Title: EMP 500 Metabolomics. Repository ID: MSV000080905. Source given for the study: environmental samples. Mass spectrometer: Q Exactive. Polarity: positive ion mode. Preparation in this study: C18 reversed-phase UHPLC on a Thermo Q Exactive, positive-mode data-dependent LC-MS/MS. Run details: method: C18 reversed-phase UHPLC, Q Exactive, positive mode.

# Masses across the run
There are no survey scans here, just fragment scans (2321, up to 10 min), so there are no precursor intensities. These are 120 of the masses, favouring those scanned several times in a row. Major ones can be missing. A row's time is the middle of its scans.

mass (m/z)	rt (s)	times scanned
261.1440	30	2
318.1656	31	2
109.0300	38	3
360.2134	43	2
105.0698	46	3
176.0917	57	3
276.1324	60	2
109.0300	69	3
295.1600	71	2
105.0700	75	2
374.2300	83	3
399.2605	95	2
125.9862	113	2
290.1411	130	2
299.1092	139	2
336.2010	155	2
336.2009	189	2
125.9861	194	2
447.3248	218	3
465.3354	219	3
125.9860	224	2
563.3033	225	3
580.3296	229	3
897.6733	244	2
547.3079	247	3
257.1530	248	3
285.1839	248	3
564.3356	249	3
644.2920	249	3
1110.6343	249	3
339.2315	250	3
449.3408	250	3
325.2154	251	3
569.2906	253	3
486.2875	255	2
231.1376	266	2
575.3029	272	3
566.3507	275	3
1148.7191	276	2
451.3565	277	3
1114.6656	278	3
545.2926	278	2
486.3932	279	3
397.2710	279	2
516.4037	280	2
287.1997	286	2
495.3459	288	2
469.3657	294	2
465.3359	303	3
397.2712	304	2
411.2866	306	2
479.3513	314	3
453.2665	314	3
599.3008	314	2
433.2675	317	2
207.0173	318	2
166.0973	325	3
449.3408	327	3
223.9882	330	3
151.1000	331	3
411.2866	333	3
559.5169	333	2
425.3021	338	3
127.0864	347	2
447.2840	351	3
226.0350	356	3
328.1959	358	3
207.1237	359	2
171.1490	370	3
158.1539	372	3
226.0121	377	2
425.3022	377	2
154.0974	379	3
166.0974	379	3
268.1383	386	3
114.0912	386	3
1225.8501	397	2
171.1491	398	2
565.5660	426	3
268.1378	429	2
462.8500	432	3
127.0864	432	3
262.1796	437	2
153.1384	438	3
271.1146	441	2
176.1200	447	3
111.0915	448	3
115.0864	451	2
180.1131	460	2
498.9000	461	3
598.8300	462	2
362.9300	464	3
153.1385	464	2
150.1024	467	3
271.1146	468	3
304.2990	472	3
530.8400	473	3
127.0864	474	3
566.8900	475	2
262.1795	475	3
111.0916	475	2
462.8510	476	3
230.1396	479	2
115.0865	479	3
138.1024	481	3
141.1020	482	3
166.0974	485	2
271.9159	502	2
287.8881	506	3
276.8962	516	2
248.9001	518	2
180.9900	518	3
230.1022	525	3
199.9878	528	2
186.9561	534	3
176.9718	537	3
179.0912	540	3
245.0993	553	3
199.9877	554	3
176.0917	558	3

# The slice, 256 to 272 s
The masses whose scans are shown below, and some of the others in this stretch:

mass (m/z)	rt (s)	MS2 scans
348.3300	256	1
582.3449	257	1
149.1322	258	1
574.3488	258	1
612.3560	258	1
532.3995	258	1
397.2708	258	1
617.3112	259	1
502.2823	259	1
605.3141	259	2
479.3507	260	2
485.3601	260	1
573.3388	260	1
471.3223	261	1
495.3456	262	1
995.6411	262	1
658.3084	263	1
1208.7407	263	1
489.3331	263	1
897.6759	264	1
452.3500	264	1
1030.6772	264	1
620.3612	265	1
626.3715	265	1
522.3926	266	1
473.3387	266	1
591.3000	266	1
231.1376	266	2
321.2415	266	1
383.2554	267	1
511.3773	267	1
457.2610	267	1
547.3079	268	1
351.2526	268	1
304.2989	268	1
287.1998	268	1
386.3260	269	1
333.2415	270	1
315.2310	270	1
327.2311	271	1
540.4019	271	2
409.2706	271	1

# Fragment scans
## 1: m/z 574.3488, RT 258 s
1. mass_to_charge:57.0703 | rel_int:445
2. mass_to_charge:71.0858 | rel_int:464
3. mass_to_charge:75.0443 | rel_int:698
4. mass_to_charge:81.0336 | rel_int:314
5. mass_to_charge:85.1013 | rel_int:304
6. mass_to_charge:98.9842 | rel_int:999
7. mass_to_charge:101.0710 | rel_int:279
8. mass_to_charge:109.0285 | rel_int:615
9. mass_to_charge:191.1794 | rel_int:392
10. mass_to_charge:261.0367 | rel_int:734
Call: By mass alone: 109.0285 C6H5O2+, 101.0710 C4H9N2O+, 85.1013 C6H13+, 81.0336 C5H5O+, 75.0443 C3H7O2+, 71.0858 C5H11+, 57.0703 C4H9+. No confident formula. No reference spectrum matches.

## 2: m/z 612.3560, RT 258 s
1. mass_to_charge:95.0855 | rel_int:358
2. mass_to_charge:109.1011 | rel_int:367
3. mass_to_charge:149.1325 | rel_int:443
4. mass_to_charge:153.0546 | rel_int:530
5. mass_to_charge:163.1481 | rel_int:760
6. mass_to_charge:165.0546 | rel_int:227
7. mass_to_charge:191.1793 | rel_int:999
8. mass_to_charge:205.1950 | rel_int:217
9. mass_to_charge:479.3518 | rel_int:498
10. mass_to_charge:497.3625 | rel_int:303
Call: Tentative composition C32H54NO8S+. Another ion of the same compound would help confirm this. Estimated probability 0.69.
Assigned peaks: 95.0855 C7H11+ | 109.1011 C8H13+ | 149.1325 C11H17+ | 153.0546 C8H9O3+ | 163.1481 C12H19+ | 165.0546 C9H9O3+ | 191.1793 C14H23+ | 205.1950 C15H25+

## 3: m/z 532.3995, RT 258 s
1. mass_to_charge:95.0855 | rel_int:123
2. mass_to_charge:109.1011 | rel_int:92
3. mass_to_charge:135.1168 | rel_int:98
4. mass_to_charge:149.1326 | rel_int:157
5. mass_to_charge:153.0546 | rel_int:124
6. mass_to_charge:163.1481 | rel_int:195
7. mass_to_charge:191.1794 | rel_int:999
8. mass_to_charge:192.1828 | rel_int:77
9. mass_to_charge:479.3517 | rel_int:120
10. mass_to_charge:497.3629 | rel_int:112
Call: Tentative composition C32H54NO5+. Estimated probability 0.83.
Chance of each structure for C32H50O5 [M+NH4]+: CC1(C)CCC2(C(=O)O)CCC3(C)C(=CCC4C5(C)CCC(OC(=O)CO)C(C)(C)C5CCC43C)C2C1, p=0.13 | CC1(C(=O)O)CCC2(C)CCC3(C)C(=CCC4C5(C)CCC(OCC(=O)O)C(C)(C)C5CCC43C)C2C1, p=0.06 | COC(=O)C12CCC(C(C)=O)C1C1CCC3C4(C)CCC(OC(C)=O)C(C)(C)C4CCC3(C)C1(C)CC2, p=0.05 | other, p=0.76
Assigned peaks: 95.0855 C7H11+ | 109.1011 C8H13+ | 135.1168 C10H15+ | 149.1326 C11H17+ | 153.0546 C8H9O3+ | 163.1481 C12H19+ | 191.1794 C14H23+ | 479.3517 C32H47O3+ loss of 2 H2O + NH3 | 497.3629 C32H49O4+ loss of H2O + NH3

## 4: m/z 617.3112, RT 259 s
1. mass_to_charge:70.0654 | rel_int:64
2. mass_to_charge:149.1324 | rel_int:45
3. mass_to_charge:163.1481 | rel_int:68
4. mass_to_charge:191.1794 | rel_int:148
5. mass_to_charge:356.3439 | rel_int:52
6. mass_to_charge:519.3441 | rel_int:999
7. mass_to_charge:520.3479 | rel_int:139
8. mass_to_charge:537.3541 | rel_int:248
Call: Tentative composition C32H50NaO8S+. Estimated probability 0.70.
Assigned peaks: 149.1324 C11H17+ | 163.1481 C12H19+ | 191.1794 C14H23+ | 519.3441 C32H48NaO4+ loss of H2O4S | 537.3541 C32H50NaO5+ loss of SO3

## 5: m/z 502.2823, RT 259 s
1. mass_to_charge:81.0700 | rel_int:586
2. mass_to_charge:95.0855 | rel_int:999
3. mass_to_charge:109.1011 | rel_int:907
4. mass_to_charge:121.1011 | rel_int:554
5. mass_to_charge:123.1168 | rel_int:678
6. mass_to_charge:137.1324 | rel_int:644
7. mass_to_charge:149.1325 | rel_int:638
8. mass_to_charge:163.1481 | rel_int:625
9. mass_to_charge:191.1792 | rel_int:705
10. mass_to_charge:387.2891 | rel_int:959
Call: Likely formula C25H40O7S ([M+NH4]+, ion C25H44NO7S+). Estimated probability 0.98.
Assigned peaks: 81.0700 C6H9+ | 95.0855 C7H11+ | 109.1011 C8H13+ | 121.1011 C9H13+ | 123.1168 C9H15+ | 137.1324 C10H17+ | 149.1325 C11H17+ | 163.1481 C12H19+ | 191.1792 C14H23+

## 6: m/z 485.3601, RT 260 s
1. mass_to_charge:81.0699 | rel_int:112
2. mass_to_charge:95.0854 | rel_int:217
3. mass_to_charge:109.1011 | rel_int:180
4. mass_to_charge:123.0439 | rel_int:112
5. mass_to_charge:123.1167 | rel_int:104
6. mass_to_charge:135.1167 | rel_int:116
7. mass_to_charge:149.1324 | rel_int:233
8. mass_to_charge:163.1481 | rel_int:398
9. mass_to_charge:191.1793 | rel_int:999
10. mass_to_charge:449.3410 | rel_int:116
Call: Neutral losses: 2 H2O to 449.3410. Ranked ion formulas (unconfirmed): C31H49O4+, score 0.80. Assuming C31H49O4+: fragment formulas: 449.3410 C31H45O2+, 191.1793 C14H23+, 163.1481 C12H19+, 149.1324 C11H17+, 135.1167 C10H15+, 123.1167 C9H15+, 123.0439 C7H7O2+, 109.1011 C8H13+, 95.0854 C7H11+, 81.0699 C6H9+. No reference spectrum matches. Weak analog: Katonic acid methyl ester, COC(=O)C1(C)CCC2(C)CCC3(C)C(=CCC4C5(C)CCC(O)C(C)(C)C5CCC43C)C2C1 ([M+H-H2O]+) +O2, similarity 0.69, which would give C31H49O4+.

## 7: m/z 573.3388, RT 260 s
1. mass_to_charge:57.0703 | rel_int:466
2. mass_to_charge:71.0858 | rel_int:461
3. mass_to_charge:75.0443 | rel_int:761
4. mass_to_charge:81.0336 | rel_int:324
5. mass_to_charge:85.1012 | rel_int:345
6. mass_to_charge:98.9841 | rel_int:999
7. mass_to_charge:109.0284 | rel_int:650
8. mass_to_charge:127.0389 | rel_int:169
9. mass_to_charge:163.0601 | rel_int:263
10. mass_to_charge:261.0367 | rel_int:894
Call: Tentatively the lipid LPI O-17:0 (C26H53O11P, [M+H]+). Estimated probability 0.73.
Assigned peaks: 57.0703 C4H9+ | 71.0858 C5H11+ | 75.0443 C3H7O2+ | 81.0336 C5H5O+ | 85.1012 C6H13+ | 98.9841 H4O4P+ | 109.0284 C6H5O2+ | 127.0389 C6H7O3+ | 163.0601 C6H11O5+ | 261.0367 C6H14O9P+

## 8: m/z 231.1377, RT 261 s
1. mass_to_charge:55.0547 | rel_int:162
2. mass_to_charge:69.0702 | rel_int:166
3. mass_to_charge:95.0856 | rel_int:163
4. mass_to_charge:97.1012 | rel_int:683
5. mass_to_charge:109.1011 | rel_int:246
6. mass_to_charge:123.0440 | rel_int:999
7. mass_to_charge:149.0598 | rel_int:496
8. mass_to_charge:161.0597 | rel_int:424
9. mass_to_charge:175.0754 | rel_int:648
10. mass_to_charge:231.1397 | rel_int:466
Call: Composition C15H19O2+; not identified further. Estimated probability 1.00.
Assigned peaks: 55.0547 C4H7+ loss of C11H12O2 | 69.0702 C5H9+ loss of C10H10O2 | 95.0856 C7H11+ loss of C8H8O2 | 97.1012 C7H13+ loss of C8H6O2 | 109.1011 C8H13+ loss of C7H6O2 | 123.0440 C7H7O2+ loss of C8H12 | 149.0598 C9H9O2+ loss of C6H10 | 161.0597 C10H9O2+ loss of C5H10 | 175.0754 C11H11O2+ loss of C4H8 | 231.1397 C15H19O2+ precursor

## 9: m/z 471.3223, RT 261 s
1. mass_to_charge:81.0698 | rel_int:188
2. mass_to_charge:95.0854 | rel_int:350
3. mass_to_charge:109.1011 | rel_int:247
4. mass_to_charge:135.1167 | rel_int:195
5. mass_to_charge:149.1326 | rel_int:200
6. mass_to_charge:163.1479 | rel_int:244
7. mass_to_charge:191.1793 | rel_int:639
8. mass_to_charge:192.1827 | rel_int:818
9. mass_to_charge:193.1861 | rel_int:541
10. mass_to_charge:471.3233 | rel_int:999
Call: By mass alone: 163.1479 C12H19+, 149.1326 C11H17+, 135.1167 C10H15+, 109.1011 C8H13+, 95.0854 C7H11+, 81.0698 C6H9+. No confident formula. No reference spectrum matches.

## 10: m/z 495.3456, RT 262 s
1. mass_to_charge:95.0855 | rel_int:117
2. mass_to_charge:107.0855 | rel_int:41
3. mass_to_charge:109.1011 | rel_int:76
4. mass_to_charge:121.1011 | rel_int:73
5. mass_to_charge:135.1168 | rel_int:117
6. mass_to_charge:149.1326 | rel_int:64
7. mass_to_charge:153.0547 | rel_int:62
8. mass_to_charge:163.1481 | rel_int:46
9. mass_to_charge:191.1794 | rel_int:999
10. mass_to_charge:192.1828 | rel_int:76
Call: Tentative composition C32H47O4+. Estimated probability 0.66.
Assigned peaks: 95.0855 C7H11+ | 107.0855 C8H11+ | 109.1011 C8H13+ | 121.1011 C9H13+ | 135.1168 C10H15+ | 149.1326 C11H17+ | 153.0547 C8H9O3+ | 163.1481 C12H19+ | 191.1794 C14H23+

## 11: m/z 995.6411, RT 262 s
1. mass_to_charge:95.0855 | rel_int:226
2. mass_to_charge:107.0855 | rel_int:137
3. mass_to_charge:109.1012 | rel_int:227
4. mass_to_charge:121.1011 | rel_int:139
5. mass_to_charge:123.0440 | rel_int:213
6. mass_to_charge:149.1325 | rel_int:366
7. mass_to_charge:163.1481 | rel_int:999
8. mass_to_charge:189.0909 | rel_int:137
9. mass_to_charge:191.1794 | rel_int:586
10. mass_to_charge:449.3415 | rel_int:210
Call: Tentative composition C48H98N2NaO13P2+. Another ion of the same compound would help confirm this. Estimated probability 0.60.
Assigned peaks: 95.0855 C7H11+ | 107.0855 C8H11+ | 109.1012 C8H13+ | 121.1011 C9H13+ | 123.0440 C7H7O2+ | 149.1325 C11H17+ | 163.1481 C12H19+ | 191.1794 C14H23+

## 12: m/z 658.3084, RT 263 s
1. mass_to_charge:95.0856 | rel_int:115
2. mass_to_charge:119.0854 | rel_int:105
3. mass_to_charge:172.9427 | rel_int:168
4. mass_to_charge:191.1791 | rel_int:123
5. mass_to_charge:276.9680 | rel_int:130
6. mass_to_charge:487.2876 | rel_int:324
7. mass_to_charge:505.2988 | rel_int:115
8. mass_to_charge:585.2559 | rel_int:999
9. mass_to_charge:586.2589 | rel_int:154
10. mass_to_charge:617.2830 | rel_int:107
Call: By mass alone: 119.0854 C9H11+, 95.0856 C7H11+. No confident formula. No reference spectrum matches.

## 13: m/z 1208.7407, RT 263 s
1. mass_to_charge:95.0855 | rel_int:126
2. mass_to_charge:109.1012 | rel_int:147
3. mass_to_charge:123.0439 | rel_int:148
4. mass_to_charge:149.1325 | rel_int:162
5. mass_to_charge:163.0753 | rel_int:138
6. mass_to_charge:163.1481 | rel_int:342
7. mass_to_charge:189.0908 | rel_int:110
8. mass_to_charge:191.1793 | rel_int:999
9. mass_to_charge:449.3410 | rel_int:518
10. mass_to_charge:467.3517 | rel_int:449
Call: By mass alone: 163.1481 C12H19+, 149.1325 C11H17+, 109.1012 C8H13+, 95.0855 C7H11+. No confident formula. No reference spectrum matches.

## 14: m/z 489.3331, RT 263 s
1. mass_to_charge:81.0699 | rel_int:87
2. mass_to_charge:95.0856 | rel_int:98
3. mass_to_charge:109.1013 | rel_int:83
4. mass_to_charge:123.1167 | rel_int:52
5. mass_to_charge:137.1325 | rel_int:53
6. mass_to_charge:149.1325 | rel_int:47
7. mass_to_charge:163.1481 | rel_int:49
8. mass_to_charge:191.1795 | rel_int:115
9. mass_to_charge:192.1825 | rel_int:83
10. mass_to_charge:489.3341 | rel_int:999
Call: By mass alone: 163.1481 C12H19+, 149.1325 C11H17+, 137.1325 C10H17+, 123.1167 C9H15+, 109.1013 C8H13+, 95.0856 C7H11+, 81.0699 C6H9+. Ranked ion formulas (unconfirmed): C28H45N2O5+, score 0.10. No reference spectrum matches.

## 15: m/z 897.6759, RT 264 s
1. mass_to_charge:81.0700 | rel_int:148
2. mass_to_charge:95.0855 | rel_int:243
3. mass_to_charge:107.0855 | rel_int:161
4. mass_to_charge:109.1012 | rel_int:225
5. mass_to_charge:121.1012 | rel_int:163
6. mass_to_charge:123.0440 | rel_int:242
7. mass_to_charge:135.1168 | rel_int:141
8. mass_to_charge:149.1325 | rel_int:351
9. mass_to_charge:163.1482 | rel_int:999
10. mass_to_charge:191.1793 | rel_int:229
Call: By mass alone: 163.1482 C12H19+, 149.1325 C11H17+, 135.1168 C10H15+, 123.0440 C7H7O2+, 121.1012 C9H13+, 109.1012 C8H13+, 107.0855 C8H11+, 95.0855 C7H11+, 81.0700 C6H9+. No confident formula. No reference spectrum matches.

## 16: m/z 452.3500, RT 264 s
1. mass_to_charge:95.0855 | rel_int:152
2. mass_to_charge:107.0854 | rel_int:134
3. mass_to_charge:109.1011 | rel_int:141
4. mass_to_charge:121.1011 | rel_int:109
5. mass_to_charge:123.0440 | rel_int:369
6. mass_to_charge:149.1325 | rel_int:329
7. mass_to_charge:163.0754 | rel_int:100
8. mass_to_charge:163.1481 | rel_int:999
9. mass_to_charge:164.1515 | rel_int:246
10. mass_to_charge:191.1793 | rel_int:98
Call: Tentative composition C30H46NO2+. Another ion of the same compound would help confirm this. Estimated probability 0.60.
Assigned peaks: 95.0855 C7H11+ | 107.0854 C8H11+ | 109.1011 C8H13+ | 121.1011 C9H13+ | 123.0440 C7H7O2+ | 149.1325 C11H17+ | 163.0754 C10H11O2+ | 163.1481 C12H19+ | 191.1793 C14H23+

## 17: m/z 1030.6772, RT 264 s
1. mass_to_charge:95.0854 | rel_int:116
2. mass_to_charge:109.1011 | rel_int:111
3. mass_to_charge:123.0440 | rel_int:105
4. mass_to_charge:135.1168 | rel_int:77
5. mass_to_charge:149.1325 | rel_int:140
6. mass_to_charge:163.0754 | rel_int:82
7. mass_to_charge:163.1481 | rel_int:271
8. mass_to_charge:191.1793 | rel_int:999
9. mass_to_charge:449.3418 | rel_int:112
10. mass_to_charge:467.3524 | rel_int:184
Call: Composition C48H103N3NaO14P2+; not identified further. Another ion of the same compound would help confirm this. Estimated probability 0.92.
Assigned peaks: 95.0854 C7H11+ | 109.1011 C8H13+ | 123.0440 C7H7O2+ | 135.1168 C10H15+ | 149.1325 C11H17+ | 163.0754 C10H11O2+ | 163.1481 C12H19+ | 191.1793 C14H23+

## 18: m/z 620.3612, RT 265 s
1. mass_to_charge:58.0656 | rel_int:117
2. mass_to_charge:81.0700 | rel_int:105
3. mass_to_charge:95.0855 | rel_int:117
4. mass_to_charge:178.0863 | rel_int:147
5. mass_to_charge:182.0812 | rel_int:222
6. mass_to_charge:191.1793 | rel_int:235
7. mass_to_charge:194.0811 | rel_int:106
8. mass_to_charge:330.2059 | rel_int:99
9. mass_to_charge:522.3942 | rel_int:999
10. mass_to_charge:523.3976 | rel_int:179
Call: By mass alone: 95.0855 C7H11+, 81.0700 C6H9+, 58.0656 C3H8N+. No confident formula. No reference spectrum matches.

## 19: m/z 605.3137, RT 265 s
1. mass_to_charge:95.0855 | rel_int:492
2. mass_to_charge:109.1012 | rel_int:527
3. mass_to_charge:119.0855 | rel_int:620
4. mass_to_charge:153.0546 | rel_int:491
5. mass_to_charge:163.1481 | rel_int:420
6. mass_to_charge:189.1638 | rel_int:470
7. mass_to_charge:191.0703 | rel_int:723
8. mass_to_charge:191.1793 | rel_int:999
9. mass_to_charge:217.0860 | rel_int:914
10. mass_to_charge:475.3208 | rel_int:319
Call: By mass alone: 163.1481 C12H19+, 153.0546 C8H9O3+, 119.0855 C9H11+, 109.1012 C8H13+, 95.0855 C7H11+. No confident formula. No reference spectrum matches.

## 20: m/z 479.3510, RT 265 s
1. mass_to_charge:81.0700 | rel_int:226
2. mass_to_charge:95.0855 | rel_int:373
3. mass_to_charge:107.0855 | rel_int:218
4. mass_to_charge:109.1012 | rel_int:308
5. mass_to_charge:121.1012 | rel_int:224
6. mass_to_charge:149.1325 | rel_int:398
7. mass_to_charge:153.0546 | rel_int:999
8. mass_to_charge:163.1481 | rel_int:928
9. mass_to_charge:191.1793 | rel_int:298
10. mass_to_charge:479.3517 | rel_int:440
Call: Composition C32H47O3+; not identified further. Estimated probability 0.99.
Assigned peaks: 81.0700 C6H9+ | 95.0855 C7H11+ | 107.0855 C8H11+ | 109.1012 C8H13+ | 121.1012 C9H13+ | 149.1325 C11H17+ | 153.0546 C8H9O3+ | 163.1481 C12H19+ | 191.1793 C14H23+ | 479.3517 C32H47O3+ precursor

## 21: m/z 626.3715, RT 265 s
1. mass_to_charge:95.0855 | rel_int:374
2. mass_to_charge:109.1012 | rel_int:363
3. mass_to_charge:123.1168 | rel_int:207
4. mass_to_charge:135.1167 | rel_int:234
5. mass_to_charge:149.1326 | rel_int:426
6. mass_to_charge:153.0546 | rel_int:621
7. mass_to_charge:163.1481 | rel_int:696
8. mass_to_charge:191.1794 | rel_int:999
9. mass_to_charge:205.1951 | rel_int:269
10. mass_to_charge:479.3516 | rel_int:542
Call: By mass alone: 163.1481 C12H19+, 153.0546 C8H9O3+, 149.1326 C11H17+, 135.1167 C10H15+, 123.1168 C9H15+, 109.1012 C8H13+, 95.0855 C7H11+. No confident formula. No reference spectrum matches.

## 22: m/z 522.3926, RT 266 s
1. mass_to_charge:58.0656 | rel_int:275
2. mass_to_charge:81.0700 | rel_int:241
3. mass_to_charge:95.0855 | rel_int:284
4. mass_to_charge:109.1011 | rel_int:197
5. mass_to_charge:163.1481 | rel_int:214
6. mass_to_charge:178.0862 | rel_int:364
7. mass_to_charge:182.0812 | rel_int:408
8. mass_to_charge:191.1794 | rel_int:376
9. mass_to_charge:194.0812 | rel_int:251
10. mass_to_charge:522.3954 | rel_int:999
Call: Ranked ion formulas (unconfirmed): C34H52NO3+, score 0.65; C27H57NO6P+, score 0.18. Assuming C34H52NO3+: fragment formulas: 194.0812 C10H12NO3+, 191.1794 C14H23+, 182.0812 C9H12NO3+, 178.0862 C10H12NO2+, 163.1481 C12H19+, 109.1011 C8H13+, 95.0855 C7H11+, 81.0700 C6H9+, 58.0656 C3H8N+. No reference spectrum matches. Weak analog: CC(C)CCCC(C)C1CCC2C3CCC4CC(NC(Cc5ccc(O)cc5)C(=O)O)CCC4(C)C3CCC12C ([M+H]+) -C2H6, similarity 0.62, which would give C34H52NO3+.

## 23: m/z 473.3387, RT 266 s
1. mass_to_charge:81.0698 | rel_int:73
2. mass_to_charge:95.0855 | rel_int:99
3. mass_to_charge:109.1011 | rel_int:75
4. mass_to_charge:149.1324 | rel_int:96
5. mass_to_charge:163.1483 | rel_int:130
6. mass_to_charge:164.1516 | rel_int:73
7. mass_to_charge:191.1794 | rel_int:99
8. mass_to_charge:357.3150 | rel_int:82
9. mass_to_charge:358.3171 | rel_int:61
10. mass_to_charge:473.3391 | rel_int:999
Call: Composition C31H46NaO2+; not identified further. Estimated probability 0.97. Likely class: Prenol lipids. Another ion of the same compound would help confirm this.
Assigned peaks: 81.0698 C6H9+ | 95.0855 C7H11+ | 109.1011 C8H13+ | 149.1324 C11H17+ | 163.1483 C12H19+ | 191.1794 C14H23+ | 357.3150 C25H41O+ loss of C6H5NaO | 473.3391 C31H46NaO2+ precursor

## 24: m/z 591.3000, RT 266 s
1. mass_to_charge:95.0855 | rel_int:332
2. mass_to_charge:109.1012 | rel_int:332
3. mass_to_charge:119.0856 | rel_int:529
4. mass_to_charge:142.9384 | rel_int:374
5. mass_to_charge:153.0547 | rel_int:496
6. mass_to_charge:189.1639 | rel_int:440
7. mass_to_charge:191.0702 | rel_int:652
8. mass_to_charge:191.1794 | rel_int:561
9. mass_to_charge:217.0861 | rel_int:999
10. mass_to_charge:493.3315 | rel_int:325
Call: Ranked ion formulas (unconfirmed): C28H47O13+, score 0.74. Assuming C28H47O13+: fragments: 217.0861 C13H13O3+, 191.1794 C14H23+, 191.0702 C11H11O3+, 189.1639 C14H21+, 153.0547 C8H9O3+, 119.0856 C9H11+, 109.1012 C8H13+, 95.0855 C7H11+. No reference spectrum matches.

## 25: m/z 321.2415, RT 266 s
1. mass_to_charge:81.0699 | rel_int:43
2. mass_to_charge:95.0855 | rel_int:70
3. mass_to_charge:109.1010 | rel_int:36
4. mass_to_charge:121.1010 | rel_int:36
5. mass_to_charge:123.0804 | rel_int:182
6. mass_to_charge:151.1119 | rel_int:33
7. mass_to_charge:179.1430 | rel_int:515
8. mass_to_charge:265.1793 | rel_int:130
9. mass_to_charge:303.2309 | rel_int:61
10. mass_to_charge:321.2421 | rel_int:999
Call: Tentatively the lipid FA 20:4;O (C20H32O3, [M+H]+). Estimated probability 0.53.
Assigned peaks: 81.0699 C6H9+ | 95.0855 C7H11+ | 109.1010 C8H13+ | 121.1010 C9H13+ | 123.0804 C8H11O+ loss of C12H22O2 | 151.1119 C10H15O+ loss of C10H18O2 | 179.1430 C12H19O+ loss of C8H14O2 | 265.1793 C16H25O3+ loss of C4H8 | 303.2309 C20H31O2+ loss of H2O | 321.2421 C20H33O3+ precursor

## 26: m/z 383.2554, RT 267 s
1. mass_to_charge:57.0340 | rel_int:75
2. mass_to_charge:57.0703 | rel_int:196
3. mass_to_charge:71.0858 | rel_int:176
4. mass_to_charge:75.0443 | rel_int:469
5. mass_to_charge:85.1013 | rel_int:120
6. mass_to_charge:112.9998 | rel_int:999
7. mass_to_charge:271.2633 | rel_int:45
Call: Ranked ion formulas (unconfirmed): C18H40O6P+, score 0.58; C23H36NaO3+, score 0.11. If right, neutral C18H39O6P, [M+H]+. Assuming C18H40O6P+: assigned ions: 271.2633 C17H35O2+, 112.9998 CH6O4P+, 85.1013 C6H13+, 75.0443 C3H7O2+, 71.0858 C5H11+, 57.0703 C4H9+, 57.0340 C3H5O+. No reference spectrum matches.

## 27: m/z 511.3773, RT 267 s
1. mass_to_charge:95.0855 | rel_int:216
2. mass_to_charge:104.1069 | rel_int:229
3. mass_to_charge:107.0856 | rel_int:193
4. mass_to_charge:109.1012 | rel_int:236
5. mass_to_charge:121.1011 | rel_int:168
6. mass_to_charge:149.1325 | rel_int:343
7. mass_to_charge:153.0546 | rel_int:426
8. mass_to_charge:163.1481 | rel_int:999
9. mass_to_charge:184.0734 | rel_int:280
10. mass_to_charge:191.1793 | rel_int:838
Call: Composition C33H51O4+; not identified further. Estimated probability 0.94.
Assigned peaks: 95.0855 C7H11+ | 107.0856 C8H11+ | 109.1012 C8H13+ | 121.1011 C9H13+ | 149.1325 C11H17+ | 153.0546 C8H9O3+ | 163.1481 C12H19+ | 191.1793 C14H23+

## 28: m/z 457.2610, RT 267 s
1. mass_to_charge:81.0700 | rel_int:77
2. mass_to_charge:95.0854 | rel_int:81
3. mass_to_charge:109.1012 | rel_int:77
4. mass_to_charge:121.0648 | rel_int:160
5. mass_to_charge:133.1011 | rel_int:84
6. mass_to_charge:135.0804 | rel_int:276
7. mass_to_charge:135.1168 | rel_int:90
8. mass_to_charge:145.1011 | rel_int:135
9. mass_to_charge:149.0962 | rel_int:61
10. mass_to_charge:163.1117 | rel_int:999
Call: Ranked ion formulas (unconfirmed): C24H41O6S+, score 0.82. Assuming C24H41O6S+: fragments: 163.1117 C11H15O+, 149.0962 C10H13O+, 145.1011 C11H13+, 135.1168 C10H15+, 135.0804 C9H11O+, 133.1011 C10H13+, 121.0648 C8H9O+, 109.1012 C8H13+, 95.0854 C7H11+, 81.0700 C6H9+. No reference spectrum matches.

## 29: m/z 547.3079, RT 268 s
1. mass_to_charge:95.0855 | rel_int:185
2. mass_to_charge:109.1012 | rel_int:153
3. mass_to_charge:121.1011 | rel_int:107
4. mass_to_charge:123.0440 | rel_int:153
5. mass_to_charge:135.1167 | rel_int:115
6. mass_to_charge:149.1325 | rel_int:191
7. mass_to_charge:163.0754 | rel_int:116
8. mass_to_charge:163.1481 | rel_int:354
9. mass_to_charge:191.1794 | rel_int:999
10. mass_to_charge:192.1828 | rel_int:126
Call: Likely formula C31H46O6S ([M+H]+, ion C31H47O6S+). Estimated probability 0.86. Likely class: Prenol lipids.
Chance of each structure for C31H46O6S [M+H]+: CC(=CCc1cc(O)ccc1O)CCCC(=COS(=O)(=O)O)CCC1C(C)=CCC2C(C)(C)CCCC12C, p=0.08 | C=C1CCC2C(C)(C)CCCC2(C)C1CC(OS(=O)(=O)O)=C(C)CCCC(C)=CCc1cc(O)ccc1O, p=0.03 | other, p=0.89
Assigned peaks: 95.0855 C7H11+ | 109.1012 C8H13+ | 121.1011 C9H13+ | 123.0440 C7H7O2+ | 135.1167 C10H15+ | 149.1325 C11H17+ | 163.0754 C10H11O2+ | 163.1481 C12H19+ | 191.1794 C14H23+

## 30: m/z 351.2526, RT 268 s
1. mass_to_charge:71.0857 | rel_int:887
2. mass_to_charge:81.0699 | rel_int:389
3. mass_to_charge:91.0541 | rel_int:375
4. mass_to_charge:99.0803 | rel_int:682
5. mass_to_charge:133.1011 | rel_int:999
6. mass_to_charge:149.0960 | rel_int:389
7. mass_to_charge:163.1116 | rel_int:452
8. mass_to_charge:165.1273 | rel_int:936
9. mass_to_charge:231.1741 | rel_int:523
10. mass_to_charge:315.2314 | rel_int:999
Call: Composition C21H35O4+; not identified further. Estimated probability 1.00.
Assigned peaks: 71.0857 C5H11+ | 81.0699 C6H9+ | 91.0541 C7H7+ | 99.0803 C6H11O+ | 133.1011 C10H13+ | 149.0960 C10H13O+ | 163.1116 C11H15O+ loss of C10H20O3 | 165.1273 C11H17O+ loss of C10H18O3 | 231.1741 C16H23O+ loss of C5H12O3 | 315.2314 C21H31O2+ loss of 2 H2O

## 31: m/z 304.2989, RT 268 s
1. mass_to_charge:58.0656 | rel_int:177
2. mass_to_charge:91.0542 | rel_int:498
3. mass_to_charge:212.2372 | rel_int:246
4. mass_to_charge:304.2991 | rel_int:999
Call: [M]+ of C21H38N; probably Benzododecinium, CCCCCCCCCCCC[N+](C)(C)Cc1ccccc1 or a near isomer. Estimated probability 0.70. Likely class: Benzene and substituted derivatives.
Assigned peaks: 58.0656 C3H8N+ | 91.0542 C7H7+ | 212.2372 C14H30N+ loss of C7H8 | 304.2991 C21H38N+ precursor

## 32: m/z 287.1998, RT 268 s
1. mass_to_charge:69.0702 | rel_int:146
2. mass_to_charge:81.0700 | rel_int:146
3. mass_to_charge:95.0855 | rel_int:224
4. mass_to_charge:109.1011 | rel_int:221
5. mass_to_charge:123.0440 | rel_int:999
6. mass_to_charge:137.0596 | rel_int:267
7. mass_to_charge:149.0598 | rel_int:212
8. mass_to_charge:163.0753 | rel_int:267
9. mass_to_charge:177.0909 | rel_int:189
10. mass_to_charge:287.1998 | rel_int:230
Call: Composition C19H27O2+; not identified further. Estimated probability 0.99.
Assigned peaks: 69.0702 C5H9+ | 81.0700 C6H9+ | 95.0855 C7H11+ loss of C12H16O2 | 109.1011 C8H13+ loss of C11H14O2 | 123.0440 C7H7O2+ loss of C12H20 | 137.0596 C8H9O2+ loss of C11H18 | 149.0598 C9H9O2+ loss of C10H18 | 163.0753 C10H11O2+ loss of C9H16 | 177.0909 C11H13O2+ loss of C8H14 | 287.1998 C19H27O2+ precursor

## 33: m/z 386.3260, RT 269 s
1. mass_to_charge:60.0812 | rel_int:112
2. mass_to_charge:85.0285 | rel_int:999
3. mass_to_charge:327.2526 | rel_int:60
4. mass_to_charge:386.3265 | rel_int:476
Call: Level 3: CAR 15:0 | C22H43NO4 | [M+H]+.
Assigned peaks: 60.0812 C3H10N+ | 85.0285 C4H5O2+ | 327.2526 C19H35O4+ loss of C3H9N | 386.3265 C22H44NO4+ precursor

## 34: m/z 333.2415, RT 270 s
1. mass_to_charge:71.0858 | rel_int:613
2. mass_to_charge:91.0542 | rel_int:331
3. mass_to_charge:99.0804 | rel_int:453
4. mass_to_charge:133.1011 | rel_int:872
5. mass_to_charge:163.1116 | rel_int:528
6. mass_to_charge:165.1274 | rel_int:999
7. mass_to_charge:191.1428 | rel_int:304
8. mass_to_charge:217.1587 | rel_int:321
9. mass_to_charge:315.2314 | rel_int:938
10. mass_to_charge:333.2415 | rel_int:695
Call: Composition C21H33O3+; not identified further. Estimated probability 1.00.
Assigned peaks: 71.0858 C5H11+ | 91.0542 C7H7+ | 99.0804 C6H11O+ | 133.1011 C10H13+ | 163.1116 C11H15O+ loss of C10H18O2 | 165.1274 C11H17O+ loss of C10H16O2 | 191.1428 C13H19O+ loss of C8H14O2 | 217.1587 C15H21O+ loss of C6H12O2 | 315.2314 C21H31O2+ loss of H2O | 333.2415 C21H33O3+ precursor

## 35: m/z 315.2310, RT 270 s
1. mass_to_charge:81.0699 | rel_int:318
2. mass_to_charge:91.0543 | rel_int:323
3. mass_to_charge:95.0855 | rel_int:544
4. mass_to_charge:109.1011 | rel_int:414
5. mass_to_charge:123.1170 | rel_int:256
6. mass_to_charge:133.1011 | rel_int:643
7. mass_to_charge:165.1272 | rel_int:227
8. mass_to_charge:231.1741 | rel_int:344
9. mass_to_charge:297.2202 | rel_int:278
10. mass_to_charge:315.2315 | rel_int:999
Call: Composition C21H31O2+; not identified further. Estimated probability 0.99.
Assigned peaks: 81.0699 C6H9+ | 91.0543 C7H7+ | 95.0855 C7H11+ | 109.1011 C8H13+ | 123.1170 C9H15+ loss of C12H16O2 | 133.1011 C10H13+ loss of C11H18O2 | 165.1272 C11H17O+ loss of C10H14O | 231.1741 C16H23O+ loss of C5H8O | 297.2202 C21H29O+ loss of H2O | 315.2315 C21H31O2+ precursor

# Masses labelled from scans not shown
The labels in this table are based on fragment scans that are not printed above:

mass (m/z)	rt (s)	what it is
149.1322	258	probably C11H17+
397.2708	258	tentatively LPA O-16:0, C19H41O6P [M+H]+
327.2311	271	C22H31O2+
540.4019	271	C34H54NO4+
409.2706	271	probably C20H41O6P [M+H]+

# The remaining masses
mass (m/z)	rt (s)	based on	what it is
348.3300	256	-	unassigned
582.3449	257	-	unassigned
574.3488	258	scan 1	unassigned
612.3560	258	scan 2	tentatively C32H54NO8S+
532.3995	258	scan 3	tentatively C32H54NO5+
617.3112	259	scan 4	tentatively C32H50NaO8S+
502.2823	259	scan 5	probably C25H40O7S [M+NH4]+
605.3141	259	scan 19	unassigned
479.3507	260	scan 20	C32H47O3+
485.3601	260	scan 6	unassigned
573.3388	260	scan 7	tentatively LPI O-17:0, C26H53O11P [M+H]+
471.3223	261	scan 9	unassigned
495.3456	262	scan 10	tentatively C32H47O4+
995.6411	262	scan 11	tentatively C48H98N2NaO13P2+
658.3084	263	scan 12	unassigned
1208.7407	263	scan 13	unassigned
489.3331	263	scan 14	unassigned
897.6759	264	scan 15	unassigned
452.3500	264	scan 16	tentatively C30H46NO2+
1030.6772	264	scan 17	probably C48H103N3NaO14P2+
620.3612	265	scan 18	unassigned
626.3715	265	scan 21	unassigned
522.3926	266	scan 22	unassigned
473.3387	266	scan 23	probably C31H46NaO2+
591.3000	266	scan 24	unassigned
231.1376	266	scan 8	C15H19O2+
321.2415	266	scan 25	tentatively FA 20:4;O, C20H32O3 [M+H]+
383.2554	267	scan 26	unassigned
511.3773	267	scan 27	C33H51O4+
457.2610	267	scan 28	unassigned
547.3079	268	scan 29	probably C31H46O6S [M+H]+
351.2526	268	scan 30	C21H35O4+
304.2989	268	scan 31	likely Benzododecinium or an isomer, C21H38N [M]+, usually a lab contaminant
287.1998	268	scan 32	C19H27O2+
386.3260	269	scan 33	CAR 15:0, C22H43NO4 [M+H]+
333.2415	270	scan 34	C21H33O3+
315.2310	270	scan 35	C21H31O2+